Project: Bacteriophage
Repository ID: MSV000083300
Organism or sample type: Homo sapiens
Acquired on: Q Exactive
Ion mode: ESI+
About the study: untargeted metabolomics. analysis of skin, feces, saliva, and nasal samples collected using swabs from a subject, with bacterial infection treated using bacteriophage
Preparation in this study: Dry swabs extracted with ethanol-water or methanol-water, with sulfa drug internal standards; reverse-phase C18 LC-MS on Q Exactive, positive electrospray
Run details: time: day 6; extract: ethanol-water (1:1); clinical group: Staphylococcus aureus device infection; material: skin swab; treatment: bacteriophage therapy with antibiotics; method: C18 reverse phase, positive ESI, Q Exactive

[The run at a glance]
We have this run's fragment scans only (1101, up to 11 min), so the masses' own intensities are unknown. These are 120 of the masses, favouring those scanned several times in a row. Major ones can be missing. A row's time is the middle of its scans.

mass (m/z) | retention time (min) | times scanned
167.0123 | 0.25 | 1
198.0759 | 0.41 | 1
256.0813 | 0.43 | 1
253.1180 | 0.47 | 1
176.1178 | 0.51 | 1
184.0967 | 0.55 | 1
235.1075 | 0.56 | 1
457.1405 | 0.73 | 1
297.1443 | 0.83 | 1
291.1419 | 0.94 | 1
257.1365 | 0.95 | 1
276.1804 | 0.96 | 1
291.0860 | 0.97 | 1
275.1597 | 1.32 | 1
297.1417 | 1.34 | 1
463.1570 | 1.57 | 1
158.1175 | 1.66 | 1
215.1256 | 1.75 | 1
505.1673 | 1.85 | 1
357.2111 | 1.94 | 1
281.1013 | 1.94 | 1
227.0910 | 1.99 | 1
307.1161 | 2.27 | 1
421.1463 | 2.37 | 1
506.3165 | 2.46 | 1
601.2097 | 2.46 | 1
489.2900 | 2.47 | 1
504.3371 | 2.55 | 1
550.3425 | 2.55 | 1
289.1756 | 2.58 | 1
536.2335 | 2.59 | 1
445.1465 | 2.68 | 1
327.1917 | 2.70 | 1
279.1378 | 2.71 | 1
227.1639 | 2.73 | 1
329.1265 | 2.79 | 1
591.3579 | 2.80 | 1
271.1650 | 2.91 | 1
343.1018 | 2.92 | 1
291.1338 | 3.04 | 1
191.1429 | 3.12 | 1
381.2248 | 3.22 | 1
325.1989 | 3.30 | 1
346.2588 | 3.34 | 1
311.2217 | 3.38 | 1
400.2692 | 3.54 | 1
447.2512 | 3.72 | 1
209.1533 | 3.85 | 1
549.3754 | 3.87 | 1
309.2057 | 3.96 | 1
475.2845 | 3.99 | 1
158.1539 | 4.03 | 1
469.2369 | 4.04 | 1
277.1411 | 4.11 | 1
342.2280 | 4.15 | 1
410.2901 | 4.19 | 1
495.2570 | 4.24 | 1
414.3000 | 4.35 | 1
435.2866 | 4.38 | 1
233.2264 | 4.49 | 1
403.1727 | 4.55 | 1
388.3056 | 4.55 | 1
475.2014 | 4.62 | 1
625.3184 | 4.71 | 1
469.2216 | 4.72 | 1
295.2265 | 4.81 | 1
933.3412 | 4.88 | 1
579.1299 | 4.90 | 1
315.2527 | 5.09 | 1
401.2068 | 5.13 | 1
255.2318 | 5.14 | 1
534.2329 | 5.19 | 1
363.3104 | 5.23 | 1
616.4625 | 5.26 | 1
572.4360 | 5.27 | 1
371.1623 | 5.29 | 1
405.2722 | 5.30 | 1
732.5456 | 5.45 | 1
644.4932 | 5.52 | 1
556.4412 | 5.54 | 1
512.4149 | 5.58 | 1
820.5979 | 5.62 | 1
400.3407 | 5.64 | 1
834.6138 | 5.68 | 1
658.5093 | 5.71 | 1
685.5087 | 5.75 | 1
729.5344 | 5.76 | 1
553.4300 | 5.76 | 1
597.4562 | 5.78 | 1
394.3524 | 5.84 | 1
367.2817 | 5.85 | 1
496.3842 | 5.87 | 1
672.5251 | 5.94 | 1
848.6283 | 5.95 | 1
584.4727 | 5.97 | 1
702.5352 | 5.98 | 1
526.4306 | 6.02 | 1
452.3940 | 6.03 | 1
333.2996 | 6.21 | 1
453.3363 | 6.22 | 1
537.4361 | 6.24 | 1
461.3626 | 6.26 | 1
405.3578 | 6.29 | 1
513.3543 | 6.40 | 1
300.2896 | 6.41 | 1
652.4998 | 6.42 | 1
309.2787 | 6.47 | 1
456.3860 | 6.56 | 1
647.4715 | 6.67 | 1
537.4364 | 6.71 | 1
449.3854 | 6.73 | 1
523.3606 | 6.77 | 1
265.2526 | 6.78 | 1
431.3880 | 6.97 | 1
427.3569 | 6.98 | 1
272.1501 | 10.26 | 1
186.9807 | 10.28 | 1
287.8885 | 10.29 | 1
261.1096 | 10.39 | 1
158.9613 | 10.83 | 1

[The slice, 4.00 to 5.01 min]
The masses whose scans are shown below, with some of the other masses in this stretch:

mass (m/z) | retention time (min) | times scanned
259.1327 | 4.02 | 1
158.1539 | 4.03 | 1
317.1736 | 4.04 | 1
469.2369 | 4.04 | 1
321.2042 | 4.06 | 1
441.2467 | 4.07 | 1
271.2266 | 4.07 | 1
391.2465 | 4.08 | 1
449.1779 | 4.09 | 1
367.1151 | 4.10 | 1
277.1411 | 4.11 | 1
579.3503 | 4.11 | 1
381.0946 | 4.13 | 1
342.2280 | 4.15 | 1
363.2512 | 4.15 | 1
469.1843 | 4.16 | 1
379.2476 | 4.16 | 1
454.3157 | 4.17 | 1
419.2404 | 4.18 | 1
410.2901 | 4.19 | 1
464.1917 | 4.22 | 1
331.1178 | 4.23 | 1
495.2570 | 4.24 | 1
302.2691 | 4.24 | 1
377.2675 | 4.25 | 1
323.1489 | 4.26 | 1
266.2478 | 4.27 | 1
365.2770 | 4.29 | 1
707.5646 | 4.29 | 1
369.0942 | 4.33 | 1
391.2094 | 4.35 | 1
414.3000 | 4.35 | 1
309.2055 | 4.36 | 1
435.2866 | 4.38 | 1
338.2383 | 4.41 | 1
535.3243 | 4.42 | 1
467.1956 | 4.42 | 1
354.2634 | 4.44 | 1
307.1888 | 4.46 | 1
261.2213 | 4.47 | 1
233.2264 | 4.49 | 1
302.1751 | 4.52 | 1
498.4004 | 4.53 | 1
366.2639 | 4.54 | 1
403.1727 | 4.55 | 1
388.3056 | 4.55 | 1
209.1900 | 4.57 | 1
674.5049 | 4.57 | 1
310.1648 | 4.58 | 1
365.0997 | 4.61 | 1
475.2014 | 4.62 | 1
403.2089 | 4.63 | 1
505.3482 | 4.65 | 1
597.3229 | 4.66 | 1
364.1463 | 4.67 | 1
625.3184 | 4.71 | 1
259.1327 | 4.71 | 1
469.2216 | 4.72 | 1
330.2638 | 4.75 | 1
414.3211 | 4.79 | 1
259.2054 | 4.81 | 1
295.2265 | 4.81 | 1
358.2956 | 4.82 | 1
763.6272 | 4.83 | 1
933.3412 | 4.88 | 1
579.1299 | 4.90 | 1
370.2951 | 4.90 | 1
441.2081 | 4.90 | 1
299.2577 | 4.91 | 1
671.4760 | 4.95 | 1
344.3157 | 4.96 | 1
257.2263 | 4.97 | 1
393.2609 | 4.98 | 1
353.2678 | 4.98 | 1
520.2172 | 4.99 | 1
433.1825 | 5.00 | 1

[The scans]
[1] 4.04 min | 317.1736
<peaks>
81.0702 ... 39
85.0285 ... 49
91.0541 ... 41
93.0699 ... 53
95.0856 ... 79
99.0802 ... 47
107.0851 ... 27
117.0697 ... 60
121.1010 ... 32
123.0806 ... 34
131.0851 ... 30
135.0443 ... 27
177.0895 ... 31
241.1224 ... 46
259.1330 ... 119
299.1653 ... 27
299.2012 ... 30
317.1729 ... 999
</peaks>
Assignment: Tentative composition C19H25O4+. May be an in-source fragment. Confidence 0.88.
Peaks: 317.1729 = C19H25O4+ (precursor); 259.1330 = C16H19O3+ (C3H6O lost); 241.1224 = C16H17O2+ (C3H8O2 lost); 135.0443 = C8H7O2+; 131.0851 = C10H11+; 123.0806 = C8H11O+; 121.1010 = C9H13+; 117.0697 = C9H9+; 107.0851 = C8H11+; 99.0802 = C6H11O+; 95.0856 = C7H11+; 93.0699 = C7H9+; 91.0541 = C7H7+; 85.0285 = C4H5O2+; 81.0702 = C6H9+

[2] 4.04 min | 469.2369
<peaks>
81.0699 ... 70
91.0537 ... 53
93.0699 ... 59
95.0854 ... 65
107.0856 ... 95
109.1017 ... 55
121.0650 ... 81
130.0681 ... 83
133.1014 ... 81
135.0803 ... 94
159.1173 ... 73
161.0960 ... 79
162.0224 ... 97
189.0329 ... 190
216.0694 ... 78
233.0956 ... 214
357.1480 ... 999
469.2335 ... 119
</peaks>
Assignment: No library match. Tentative formulas, best first: C23H37N2O6S+ 0.22. Fragments with one fitting formula: 159.1173 C12H15+, 135.0803 C9H11O+, 133.1014 C10H13+, 121.0650 C8H9O+, 109.1017 C8H13+, 107.0856 C8H11+, 95.0854 C7H11+, 93.0699 C7H9+, 91.0537 C7H7+, 81.0699 C6H9+.

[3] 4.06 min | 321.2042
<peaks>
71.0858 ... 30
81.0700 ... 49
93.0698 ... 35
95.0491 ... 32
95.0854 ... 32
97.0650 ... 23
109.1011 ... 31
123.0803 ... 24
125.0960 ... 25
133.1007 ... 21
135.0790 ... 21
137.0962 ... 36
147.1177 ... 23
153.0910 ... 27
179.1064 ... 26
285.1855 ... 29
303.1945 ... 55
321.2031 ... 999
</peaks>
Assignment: Tentative composition C17H30NaO4+. Another ion of the same compound would help confirm this. Confidence 0.64.
Peaks: 321.2031 = C17H30NaO4+ (precursor); 179.1064 = C11H15O2+; 153.0910 = C9H13O2+; 147.1177 = C11H15+; 137.0962 = C9H13O+; 133.1007 = C10H13+; 125.0960 = C8H13O+; 123.0803 = C8H11O+; 109.1011 = C8H13+; 97.0650 = C6H9O+; 95.0854 = C7H11+; 95.0491 = C6H7O+; 93.0698 = C7H9+; 81.0700 = C6H9+; 71.0858 = C5H11+

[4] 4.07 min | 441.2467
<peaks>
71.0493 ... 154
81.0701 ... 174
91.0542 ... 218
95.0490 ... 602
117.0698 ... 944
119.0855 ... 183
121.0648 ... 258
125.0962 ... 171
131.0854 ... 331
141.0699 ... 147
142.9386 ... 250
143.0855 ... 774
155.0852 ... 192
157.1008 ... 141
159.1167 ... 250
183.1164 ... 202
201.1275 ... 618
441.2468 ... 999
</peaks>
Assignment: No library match. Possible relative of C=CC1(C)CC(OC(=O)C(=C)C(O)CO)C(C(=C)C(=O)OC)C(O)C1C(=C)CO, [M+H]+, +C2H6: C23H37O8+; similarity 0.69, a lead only. Tentative formulas, best first: C23H37O8+ 0.22. Fragments with one fitting formula: 159.1167 C12H15+, 157.1008 C12H13+, 155.0852 C12H11+, 143.0855 C11H11+, 141.0699 C11H9+, 131.0854 C10H11+, 125.0962 C8H13O+, 121.0648 C8H9O+, 119.0855 C9H11+, 117.0698 C9H9+, 95.0490 C6H7O+, 91.0542 C7H7+, 81.0701 C6H9+, 71.0493 C4H7O+.

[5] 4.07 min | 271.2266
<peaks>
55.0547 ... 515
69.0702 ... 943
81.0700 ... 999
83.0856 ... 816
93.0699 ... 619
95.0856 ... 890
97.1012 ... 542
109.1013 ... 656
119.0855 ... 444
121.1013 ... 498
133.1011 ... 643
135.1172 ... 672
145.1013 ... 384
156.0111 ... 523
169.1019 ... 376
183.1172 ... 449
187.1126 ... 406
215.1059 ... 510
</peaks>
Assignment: The ion is C16H31O3+. Confidence 0.99.
Peaks: 145.1013 = C11H13+; 135.1172 = C10H15+; 133.1011 = C10H13+; 121.1013 = C9H13+; 119.0855 = C9H11+; 109.1013 = C8H13+; 97.1012 = C7H13+; 95.0856 = C7H11+; 93.0699 = C7H9+; 83.0856 = C6H11+; 81.0700 = C6H9+; 69.0702 = C5H9+; 55.0547 = C4H7+

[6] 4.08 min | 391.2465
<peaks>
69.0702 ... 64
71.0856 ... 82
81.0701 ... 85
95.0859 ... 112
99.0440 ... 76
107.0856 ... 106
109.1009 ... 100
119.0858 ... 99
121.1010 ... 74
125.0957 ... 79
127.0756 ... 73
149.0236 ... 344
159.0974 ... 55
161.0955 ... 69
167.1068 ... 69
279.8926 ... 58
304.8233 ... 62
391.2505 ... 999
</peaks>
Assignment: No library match. Tentative formulas, best first: C23H35O5+ 0.37. Fragments with one fitting formula: 167.1068 C10H15O2+, 127.0756 C7H11O2+, 125.0957 C8H13O+, 121.1010 C9H13+, 119.0858 C9H11+, 109.1009 C8H13+, 107.0856 C8H11+, 99.0440 C5H7O2+, 95.0859 C7H11+, 81.0701 C6H9+, 71.0856 C5H11+, 69.0702 C5H9+.

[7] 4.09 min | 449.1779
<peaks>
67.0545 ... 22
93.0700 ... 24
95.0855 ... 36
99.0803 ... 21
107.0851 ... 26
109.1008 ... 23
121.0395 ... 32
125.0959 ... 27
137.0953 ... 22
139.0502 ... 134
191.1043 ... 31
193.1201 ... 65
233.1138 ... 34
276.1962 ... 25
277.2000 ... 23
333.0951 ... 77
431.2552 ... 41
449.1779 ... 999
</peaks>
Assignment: Tentative composition C21H30NaO9+. This scan alone may not settle the call. Confidence 0.81.
Peaks: 449.1779 = C21H30NaO9+ (precursor); 333.0951 = C15H18NaO7+; 233.1138 = C12H18NaO3+; 193.1201 = C10H18NaO2+; 191.1043 = C10H16NaO2+; 137.0953 = C9H13O+; 125.0959 = C8H13O+; 109.1008 = C8H13+; 107.0851 = C8H11+; 99.0803 = C6H11O+; 95.0855 = C7H11+; 93.0700 = C7H9+; 67.0545 = C5H7+

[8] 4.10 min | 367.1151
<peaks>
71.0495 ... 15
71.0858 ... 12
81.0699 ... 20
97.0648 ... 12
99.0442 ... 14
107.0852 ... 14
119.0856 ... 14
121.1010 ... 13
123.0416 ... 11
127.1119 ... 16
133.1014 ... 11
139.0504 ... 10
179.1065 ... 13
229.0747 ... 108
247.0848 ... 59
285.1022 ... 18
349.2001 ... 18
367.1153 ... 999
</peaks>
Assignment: Tentative composition C19H20NaO6+. This scan alone may not settle the call.

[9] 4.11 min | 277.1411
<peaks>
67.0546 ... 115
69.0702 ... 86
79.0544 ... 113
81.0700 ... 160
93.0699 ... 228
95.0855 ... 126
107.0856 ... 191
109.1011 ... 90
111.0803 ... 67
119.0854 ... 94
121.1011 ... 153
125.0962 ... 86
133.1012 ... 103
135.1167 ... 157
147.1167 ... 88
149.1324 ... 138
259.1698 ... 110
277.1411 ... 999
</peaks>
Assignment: Ion C14H22NaO4+, likely [M+Na]+ of C14H22O4; structure open. Confidence 0.88.
Peaks: 277.1411 = C14H22NaO4+ (precursor); 149.1324 = C11H17+; 147.1167 = C11H15+; 135.1167 = C10H15+; 133.1012 = C10H13+; 125.0962 = C8H13O+; 121.1011 = C9H13+; 119.0854 = C9H11+; 111.0803 = C7H11O+; 109.1011 = C8H13+; 107.0856 = C8H11+; 95.0855 = C7H11+; 93.0699 = C7H9+; 81.0700 = C6H9+; 79.0544 = C6H7+; 69.0702 = C5H9+; 67.0546 = C5H7+

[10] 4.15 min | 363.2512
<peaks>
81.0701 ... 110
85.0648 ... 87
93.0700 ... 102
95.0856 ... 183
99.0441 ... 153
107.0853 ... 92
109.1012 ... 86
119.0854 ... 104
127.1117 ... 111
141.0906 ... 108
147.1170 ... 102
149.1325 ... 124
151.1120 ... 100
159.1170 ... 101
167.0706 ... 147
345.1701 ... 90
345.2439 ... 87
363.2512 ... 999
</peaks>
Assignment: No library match. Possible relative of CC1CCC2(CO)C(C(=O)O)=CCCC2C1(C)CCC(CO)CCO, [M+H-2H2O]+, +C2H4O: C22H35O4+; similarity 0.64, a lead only. No confident formula. Fragments with one fitting formula: 159.1170 C12H15+, 151.1120 C10H15O+, 149.1325 C11H17+, 147.1170 C11H15+, 141.0906 C8H13O2+, 127.1117 C8H15O+, 119.0854 C9H11+, 109.1012 C8H13+, 107.0853 C8H11+, 99.0441 C5H7O2+, 95.0856 C7H11+, 93.0700 C7H9+, 85.0648 C5H9O+, 81.0701 C6H9+.

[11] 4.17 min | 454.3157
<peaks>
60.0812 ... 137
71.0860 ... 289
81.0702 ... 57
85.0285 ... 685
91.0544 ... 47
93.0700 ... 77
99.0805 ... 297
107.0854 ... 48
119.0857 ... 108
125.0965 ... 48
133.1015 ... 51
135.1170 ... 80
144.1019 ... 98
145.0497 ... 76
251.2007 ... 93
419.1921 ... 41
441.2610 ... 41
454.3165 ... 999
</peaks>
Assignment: Level 3: CAR 18:3;O2 | C25H43NO6 | [M+H]+.
Peaks: 454.3165 = C25H44NO6+ (precursor); 251.2007 = C16H27O2+; 145.0497 = C6H9O4+; 144.1019 = C7H14NO2+; 135.1170 = C10H15+; 133.1015 = C10H13+; 125.0965 = C8H13O+; 119.0857 = C9H11+; 107.0854 = C8H11+; 99.0805 = C6H11O+; 93.0700 = C7H9+; 91.0544 = C7H7+; 85.0285 = C4H5O2+; 81.0702 = C6H9+; 71.0860 = C5H11+; 60.0812 = C3H10N+

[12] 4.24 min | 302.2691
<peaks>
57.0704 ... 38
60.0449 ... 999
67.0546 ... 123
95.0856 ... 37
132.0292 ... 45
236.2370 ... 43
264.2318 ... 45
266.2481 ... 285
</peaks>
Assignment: Ion C17H36NO3+, likely [M+H]+ of C17H35NO3; structure open. Confidence 0.96.
Structure candidates for C17H35NO3 [M+H]+, most likely first: 2-dodecyl-5-(hydroxymethyl)pyrrolidine-3,4-diol, CCCCCCCCCCCCC1NC(CO)C(O)C1O: 8%; CCC(O)CCCCCCCCC1CCC(O)C(CO)N1 (in silico): 7%; 2-(hydroxymethyl)-6-undecylpiperidine-3,4-diol, CCCCCCCCCCCC1CC(O)C(O)C(CO)N1: 4%; none of these: 81%
Peaks: 266.2481 = C17H32NO+ (2 H2O lost); 236.2370 = C16H30N+; 67.0546 = C5H7+; 60.0449 = C2H6NO+

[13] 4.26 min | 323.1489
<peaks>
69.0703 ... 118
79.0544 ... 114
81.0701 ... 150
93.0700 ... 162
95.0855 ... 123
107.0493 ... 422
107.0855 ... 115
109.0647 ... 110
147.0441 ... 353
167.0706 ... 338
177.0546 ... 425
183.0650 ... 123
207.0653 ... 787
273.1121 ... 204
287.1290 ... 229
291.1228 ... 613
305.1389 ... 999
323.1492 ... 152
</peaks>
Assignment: The ion is C17H23O6+. Confidence 0.99.
Peaks: 323.1492 = C17H23O6+ (precursor); 305.1389 = C17H21O5+ (H2O lost); 291.1228 = C16H19O5+ (CH4O lost); 273.1121 = C16H17O4+; 207.0653 = C11H11O4+; 183.0650 = C9H11O4+; 177.0546 = C10H9O3+; 167.0706 = C9H11O3+; 147.0441 = C9H7O2+; 109.0647 = C7H9O+; 107.0855 = C8H11+; 107.0493 = C7H7O+; 95.0855 = C7H11+; 93.0700 = C7H9+; 81.0701 = C6H9+; 79.0544 = C6H7+; 69.0703 = C5H9+

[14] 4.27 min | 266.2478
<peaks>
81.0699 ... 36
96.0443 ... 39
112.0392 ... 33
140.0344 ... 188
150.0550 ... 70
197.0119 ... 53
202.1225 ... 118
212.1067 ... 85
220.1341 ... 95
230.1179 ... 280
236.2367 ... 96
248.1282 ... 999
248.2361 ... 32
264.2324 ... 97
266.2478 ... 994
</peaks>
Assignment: Tentative composition C17H32NO+. Much of the strong signal is not assigned to this ion.

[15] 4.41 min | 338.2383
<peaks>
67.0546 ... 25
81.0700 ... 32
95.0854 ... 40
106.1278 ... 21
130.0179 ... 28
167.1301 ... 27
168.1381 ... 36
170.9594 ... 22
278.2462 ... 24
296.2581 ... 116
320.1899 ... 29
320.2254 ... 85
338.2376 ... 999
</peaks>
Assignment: Tentative composition C18H34NaO4+. What was isolated is the M+1 isotope of that ion.

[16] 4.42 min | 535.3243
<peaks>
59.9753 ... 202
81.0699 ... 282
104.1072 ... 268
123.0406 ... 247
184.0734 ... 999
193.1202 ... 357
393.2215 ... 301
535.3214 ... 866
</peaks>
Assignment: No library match. No confident formula. Fragments with one fitting formula: 104.1072 C5H14NO+, 81.0699 C6H9+.

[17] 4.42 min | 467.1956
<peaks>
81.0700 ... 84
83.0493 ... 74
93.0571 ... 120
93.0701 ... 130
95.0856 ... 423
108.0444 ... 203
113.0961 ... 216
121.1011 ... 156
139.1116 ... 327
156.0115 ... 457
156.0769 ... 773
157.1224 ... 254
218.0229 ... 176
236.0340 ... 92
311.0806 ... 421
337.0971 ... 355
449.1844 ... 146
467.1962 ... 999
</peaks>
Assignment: Tentative composition C21H31N4O6S+. Confidence 0.59.
Peaks: 467.1962 = C21H31N4O6S+ (precursor); 449.1844 = C21H29N4O5S+ (H2O lost); 337.0971 = C14H17N4O4S+; 311.0806 = C12H15N4O4S+; 157.1224 = C9H17O2+; 156.0769 = C6H10N3O2+; 156.0115 = C6H6NO2S+; 139.1116 = C9H15O+; 121.1011 = C9H13+; 113.0961 = C7H13O+; 108.0444 = C6H6NO+; 95.0856 = C7H11+; 93.0701 = C7H9+; 93.0571 = C6H7N+•; 83.0493 = C5H7O+; 81.0700 = C6H9+

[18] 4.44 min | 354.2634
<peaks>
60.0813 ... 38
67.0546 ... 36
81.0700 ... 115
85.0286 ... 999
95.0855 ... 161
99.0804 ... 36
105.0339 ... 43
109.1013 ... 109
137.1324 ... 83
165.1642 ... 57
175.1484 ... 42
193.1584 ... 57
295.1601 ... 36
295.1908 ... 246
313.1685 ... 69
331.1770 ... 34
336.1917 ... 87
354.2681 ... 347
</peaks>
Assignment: Lipid: CAR 13:2 (C20H35NO4, [M+H]+).
Peaks: 354.2681 = C20H36NO4+ (precursor); 295.1908 = C17H27O4+ (C3H9N lost); 193.1584 = C13H21O+; 175.1484 = C13H19+; 165.1642 = C12H21+; 137.1324 = C10H17+; 109.1013 = C8H13+; 105.0339 = C7H5O+; 95.0855 = C7H11+; 85.0286 = C4H5O2+; 81.0700 = C6H9+

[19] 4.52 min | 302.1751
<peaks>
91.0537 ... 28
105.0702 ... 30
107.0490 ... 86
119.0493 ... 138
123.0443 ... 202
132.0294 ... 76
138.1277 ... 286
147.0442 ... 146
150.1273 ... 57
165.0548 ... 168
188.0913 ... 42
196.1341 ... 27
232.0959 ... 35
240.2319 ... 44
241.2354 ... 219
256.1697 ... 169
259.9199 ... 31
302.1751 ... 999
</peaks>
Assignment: Ion C18H24NO3+, likely [M+H]+ of C18H23NO3; structure open. Confidence 0.84.
Peaks: 302.1751 = C18H24NO3+ (precursor); 256.1697 = C17H22NO+ (CH2O2 lost); 232.0959 = C13H14NO3+ (C5H10 lost); 196.1341 = C11H18NO2+; 165.0548 = C9H9O3+; 150.1273 = C10H16N+; 147.0442 = C9H7O2+; 138.1277 = C9H16N+; 123.0443 = C7H7O2+; 119.0493 = C8H7O+; 107.0490 = C7H7O+; 105.0702 = C8H9+; 91.0537 = C7H7+

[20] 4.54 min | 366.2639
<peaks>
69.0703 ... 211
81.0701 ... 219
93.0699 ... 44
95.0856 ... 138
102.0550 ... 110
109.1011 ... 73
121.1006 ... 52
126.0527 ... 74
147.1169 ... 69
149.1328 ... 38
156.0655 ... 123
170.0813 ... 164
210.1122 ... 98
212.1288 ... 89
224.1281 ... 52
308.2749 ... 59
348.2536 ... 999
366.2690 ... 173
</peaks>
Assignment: Ion C21H36NO4+, likely [M+H]+ of C21H35NO4; structure open. Confidence 0.73.
Peaks: 348.2536 = C21H34NO3+ (H2O lost); 224.1281 = C12H18NO3+; 212.1288 = C11H18NO3+; 210.1122 = C11H16NO3+; 170.0813 = C8H12NO3+; 156.0655 = C7H10NO3+; 147.1169 = C11H15+; 121.1006 = C9H13+; 109.1011 = C8H13+; 102.0550 = C4H8NO2+; 95.0856 = C7H11+; 93.0699 = C7H9+; 81.0701 = C6H9+; 69.0703 = C5H9+

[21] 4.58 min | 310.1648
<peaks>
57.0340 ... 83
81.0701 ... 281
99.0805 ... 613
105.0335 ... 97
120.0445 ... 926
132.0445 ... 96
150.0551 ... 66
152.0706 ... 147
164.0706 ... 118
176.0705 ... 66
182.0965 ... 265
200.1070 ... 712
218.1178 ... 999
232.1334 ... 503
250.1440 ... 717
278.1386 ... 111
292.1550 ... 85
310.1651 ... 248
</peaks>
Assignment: The ion is C16H24NO5+. Confidence 1.00. Likely class: Benzene and substituted derivatives.
Peaks: 310.1651 = C16H24NO5+ (precursor); 292.1550 = C16H22NO4+ (H2O lost); 278.1386 = C15H20NO4+ (CH4O lost); 250.1440 = C14H20NO3+ (C2H4O2 lost); 232.1334 = C14H18NO2+ (C2H6O3 lost); 218.1178 = C13H16NO2+ (C3H8O3 lost); 200.1070 = C13H14NO+; 182.0965 = C13H12N+; 176.0705 = C10H10NO2+; 164.0706 = C9H10NO2+; 152.0706 = C8H10NO2+; 150.0551 = C8H8NO2+; 132.0445 = C8H6NO+; 120.0445 = C7H6NO+; 105.0335 = C7H5O+; 99.0805 = C6H11O+; 81.0701 = C6H9+; 57.0340 = C3H5O+

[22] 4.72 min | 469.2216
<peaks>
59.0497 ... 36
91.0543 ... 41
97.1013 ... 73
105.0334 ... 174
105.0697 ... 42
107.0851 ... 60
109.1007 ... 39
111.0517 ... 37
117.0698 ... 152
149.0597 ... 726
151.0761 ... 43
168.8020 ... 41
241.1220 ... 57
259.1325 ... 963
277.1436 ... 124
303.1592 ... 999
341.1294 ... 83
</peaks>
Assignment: Precursor ion composition C27H33O7+; no structure assigned.
Peaks: 303.1592 = C18H23O4+; 277.1436 = C16H21O4+; 259.1325 = C16H19O3+; 241.1220 = C16H17O2+; 151.0761 = C9H11O2+; 149.0597 = C9H9O2+; 117.0698 = C9H9+; 107.0851 = C8H11+; 105.0697 = C8H9+; 105.0334 = C7H5O+; 97.1013 = C7H13+; 91.0543 = C7H7+

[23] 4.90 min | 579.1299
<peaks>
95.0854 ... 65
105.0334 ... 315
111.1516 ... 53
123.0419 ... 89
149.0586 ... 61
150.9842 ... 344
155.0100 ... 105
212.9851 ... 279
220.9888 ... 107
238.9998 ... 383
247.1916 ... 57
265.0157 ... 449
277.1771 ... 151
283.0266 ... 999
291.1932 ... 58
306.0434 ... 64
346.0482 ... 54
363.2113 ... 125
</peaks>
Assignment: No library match. No confident formula. Fragments with one fitting formula: 95.0854 C7H11+.

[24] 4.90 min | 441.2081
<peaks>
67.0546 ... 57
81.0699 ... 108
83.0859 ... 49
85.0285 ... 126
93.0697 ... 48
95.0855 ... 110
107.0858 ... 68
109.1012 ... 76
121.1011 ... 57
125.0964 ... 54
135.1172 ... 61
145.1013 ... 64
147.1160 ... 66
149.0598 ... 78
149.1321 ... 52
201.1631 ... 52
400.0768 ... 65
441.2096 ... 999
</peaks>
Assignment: Tentative composition C20H34NaO9+. This scan alone may not settle the call. Confidence 0.62.
Peaks: 441.2096 = C20H34NaO9+ (precursor); 201.1631 = C15H21+; 149.1321 = C11H17+; 149.0598 = C9H9O2+; 147.1160 = C11H15+; 145.1013 = C11H13+; 135.1172 = C10H15+; 125.0964 = C8H13O+; 121.1011 = C9H13+; 109.1012 = C8H13+; 107.0858 = C8H11+; 95.0855 = C7H11+; 93.0697 = C7H9+; 85.0285 = C4H5O2+; 83.0859 = C6H11+; 81.0699 = C6H9+; 67.0546 = C5H7+

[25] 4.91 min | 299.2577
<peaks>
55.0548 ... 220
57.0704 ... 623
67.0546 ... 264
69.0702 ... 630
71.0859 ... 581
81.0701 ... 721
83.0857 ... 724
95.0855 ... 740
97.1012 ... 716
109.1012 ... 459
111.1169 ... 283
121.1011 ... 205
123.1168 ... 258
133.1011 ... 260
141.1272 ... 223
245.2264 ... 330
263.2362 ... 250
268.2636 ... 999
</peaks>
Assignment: The ion is C18H35O3+. Confidence 1.00.
Structure candidates for C18H34O3 [M+H]+, most likely first: FA 18:1+1O, CCCCCCCCC1OC1CCCCCCCC(=O)O: 23%; none of these: 77%
Peaks: 263.2362 = C18H31O+ (2 H2O lost); 245.2264 = C18H29+ (3 H2O lost); 141.1272 = C9H17O+; 133.1011 = C10H13+; 123.1168 = C9H15+; 121.1011 = C9H13+; 111.1169 = C8H15+; 109.1012 = C8H13+; 97.1012 = C7H13+; 95.0855 = C7H11+; 83.0857 = C6H11+; 81.0701 = C6H9+; 71.0859 = C5H11+; 69.0702 = C5H9+; 67.0546 = C5H7+; 57.0704 = C4H9+; 55.0548 = C4H7+

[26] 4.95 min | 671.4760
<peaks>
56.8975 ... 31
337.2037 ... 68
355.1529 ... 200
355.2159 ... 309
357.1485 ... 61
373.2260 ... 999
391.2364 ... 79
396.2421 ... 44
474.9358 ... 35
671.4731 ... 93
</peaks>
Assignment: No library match. Tentative formulas, best first: C36H68N2O7P+ 0.23.

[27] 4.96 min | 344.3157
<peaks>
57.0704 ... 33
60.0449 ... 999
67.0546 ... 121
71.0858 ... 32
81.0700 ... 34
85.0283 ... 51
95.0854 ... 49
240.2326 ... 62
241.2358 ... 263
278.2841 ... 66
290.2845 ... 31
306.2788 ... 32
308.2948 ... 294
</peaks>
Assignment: Ion C20H42NO3+, likely [M+H]+ of C20H41NO3; structure open. Confidence 0.95.
Peaks: 308.2948 = C20H38NO+ (2 H2O lost); 278.2841 = C19H36N+; 240.2326 = C15H30NO+; 95.0854 = C7H11+; 85.0283 = C4H5O2+; 67.0546 = C5H7+; 60.0449 = C2H6NO+

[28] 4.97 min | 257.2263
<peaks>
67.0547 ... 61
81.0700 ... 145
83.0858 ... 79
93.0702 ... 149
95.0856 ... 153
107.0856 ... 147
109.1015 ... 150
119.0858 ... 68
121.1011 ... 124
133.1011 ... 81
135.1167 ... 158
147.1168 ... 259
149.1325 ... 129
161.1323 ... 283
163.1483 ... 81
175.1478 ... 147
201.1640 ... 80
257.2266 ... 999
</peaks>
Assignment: The ion is C19H29+. Confidence 1.00. Likely class: Steroids and steroid derivatives.
Structure candidates, most likely first: Androstane-3,17-diol, CC12CCC3C(CCC4CC(O)CCC43C)C1CCC2O as [M+H-2H2O]+: 17%; CC12CCCC1C1CC=C3CC(O)CCC3(C)C1CC2 as [M+H-H2O]+: 9%; CC12CCCC=C1CCC1C2CCC2(C)C(O)CCC12 as [M+H-H2O]+: 9%; none of these: 65%
Peaks: 257.2266 = C19H29+ (precursor); 201.1640 = C15H21+ (C4H8 lost); 175.1478 = C13H19+ (C6H10 lost); 163.1483 = C12H19+ (C7H10 lost); 161.1323 = C12H17+ (C7H12 lost); 149.1325 = C11H17+; 147.1168 = C11H15+; 135.1167 = C10H15+; 133.1011 = C10H13+; 121.1011 = C9H13+; 119.0858 = C9H11+; 109.1015 = C8H13+; 107.0856 = C8H11+; 95.0856 = C7H11+; 93.0702 = C7H9+; 83.0858 = C6H11+; 81.0700 = C6H9+; 67.0547 = C5H7+

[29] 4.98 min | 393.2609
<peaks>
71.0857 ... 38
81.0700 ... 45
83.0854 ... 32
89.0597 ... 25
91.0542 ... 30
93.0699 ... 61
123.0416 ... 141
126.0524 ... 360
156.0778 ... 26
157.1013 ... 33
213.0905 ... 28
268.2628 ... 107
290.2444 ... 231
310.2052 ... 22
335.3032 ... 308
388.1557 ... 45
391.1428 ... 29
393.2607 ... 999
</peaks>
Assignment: Tentative composition C21H38NaO5+. Another ion of the same compound would help confirm this.

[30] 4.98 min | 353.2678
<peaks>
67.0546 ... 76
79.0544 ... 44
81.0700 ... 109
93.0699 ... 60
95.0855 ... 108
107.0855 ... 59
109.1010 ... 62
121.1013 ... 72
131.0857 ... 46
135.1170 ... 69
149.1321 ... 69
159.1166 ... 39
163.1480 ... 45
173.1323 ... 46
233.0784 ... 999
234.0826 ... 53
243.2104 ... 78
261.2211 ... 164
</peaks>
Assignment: Tentative composition C21H37O4+. Another ion of the same compound would help confirm this. Much of the strong signal is not assigned to this ion.

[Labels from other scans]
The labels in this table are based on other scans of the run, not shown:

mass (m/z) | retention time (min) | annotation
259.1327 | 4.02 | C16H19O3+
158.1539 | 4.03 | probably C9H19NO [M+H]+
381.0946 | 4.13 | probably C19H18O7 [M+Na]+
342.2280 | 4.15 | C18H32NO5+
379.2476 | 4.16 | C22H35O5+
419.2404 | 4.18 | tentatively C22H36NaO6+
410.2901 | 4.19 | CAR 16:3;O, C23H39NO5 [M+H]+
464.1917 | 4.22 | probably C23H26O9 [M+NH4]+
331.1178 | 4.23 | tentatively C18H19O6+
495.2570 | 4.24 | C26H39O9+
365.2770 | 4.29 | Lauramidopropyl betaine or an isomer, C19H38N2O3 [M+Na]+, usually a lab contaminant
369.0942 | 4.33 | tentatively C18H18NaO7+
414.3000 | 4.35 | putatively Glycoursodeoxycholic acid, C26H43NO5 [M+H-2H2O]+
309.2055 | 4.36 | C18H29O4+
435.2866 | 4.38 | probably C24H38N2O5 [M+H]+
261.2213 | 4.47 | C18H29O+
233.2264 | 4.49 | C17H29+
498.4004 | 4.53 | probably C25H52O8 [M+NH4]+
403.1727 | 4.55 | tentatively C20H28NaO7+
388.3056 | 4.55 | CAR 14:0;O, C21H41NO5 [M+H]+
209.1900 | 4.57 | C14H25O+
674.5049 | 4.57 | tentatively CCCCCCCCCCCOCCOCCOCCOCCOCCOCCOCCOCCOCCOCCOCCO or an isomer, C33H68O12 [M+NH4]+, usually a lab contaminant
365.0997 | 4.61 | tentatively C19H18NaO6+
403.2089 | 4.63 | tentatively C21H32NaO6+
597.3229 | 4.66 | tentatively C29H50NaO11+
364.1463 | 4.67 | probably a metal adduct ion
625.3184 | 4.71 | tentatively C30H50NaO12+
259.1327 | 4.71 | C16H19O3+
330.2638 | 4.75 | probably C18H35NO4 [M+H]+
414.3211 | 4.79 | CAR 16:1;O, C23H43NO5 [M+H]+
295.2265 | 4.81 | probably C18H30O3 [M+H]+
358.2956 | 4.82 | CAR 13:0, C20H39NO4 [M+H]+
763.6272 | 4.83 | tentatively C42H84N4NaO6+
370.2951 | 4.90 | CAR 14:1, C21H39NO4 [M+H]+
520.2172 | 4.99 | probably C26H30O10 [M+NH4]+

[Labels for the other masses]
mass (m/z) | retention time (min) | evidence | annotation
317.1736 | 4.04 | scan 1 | tentatively C19H25O4+
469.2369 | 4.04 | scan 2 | not assigned
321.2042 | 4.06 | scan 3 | tentatively C17H30NaO4+
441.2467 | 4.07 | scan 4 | not assigned
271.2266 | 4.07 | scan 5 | C16H31O3+
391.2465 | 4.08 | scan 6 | not assigned
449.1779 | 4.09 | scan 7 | tentatively C21H30NaO9+
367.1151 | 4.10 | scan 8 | tentatively C19H20NaO6+
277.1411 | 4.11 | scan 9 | probably C14H22O4 [M+Na]+
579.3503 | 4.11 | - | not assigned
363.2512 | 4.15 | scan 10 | not assigned
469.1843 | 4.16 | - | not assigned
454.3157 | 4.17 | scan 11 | CAR 18:3;O2, C25H43NO6 [M+H]+
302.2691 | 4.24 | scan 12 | probably C17H35NO3 [M+H]+
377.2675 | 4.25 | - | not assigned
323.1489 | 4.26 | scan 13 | C17H23O6+
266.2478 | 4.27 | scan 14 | tentatively C17H32NO+ (the spectrum may be mixed)
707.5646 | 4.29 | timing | probably [2M+Na]+ of the molecule that gives 365.2770 (Lauramidopropyl betaine or an isomer), usually a lab contaminant
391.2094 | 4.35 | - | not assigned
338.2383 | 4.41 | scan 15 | perhaps an isotope peak of C18H34NaO4+
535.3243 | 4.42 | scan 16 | not assigned
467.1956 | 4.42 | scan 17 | tentatively C21H31N4O6S+
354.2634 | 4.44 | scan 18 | CAR 13:2, C20H35NO4 [M+H]+
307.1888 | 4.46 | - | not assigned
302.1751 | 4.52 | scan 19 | probably C18H23NO3 [M+H]+
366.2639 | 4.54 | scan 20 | probably C21H35NO4 [M+H]+
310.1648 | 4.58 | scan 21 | C16H24NO5+
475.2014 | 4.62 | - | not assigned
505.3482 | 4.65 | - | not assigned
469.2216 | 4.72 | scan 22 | C27H33O7+
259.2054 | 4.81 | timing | probably [M+H-2H2O]+ of the molecule that gives 295.2265 (C18H30O3)
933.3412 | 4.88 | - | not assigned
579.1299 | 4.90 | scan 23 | not assigned
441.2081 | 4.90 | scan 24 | tentatively C20H34NaO9+
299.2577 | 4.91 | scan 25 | C18H35O3+
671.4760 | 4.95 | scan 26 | not assigned
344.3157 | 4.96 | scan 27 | probably C20H41NO3 [M+H]+
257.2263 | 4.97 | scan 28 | C19H29+
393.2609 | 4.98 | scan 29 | tentatively C21H38NaO5+
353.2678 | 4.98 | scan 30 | tentatively C21H37O4+ (the spectrum may be mixed)
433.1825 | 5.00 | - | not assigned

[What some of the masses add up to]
- At 4.29 min, 2 masses probably come from one molecule, Lauramidopropyl betaine or an isomer (C19H38N2O3), usually a lab contaminant: 365.2770 [M+Na]+ and 707.5646 [2M+Na]+.
- At 4.81 min, 2 masses probably come from one molecule, C18H30O3: 295.2265 [M+H]+ and 259.2054 [M+H-2H2O]+.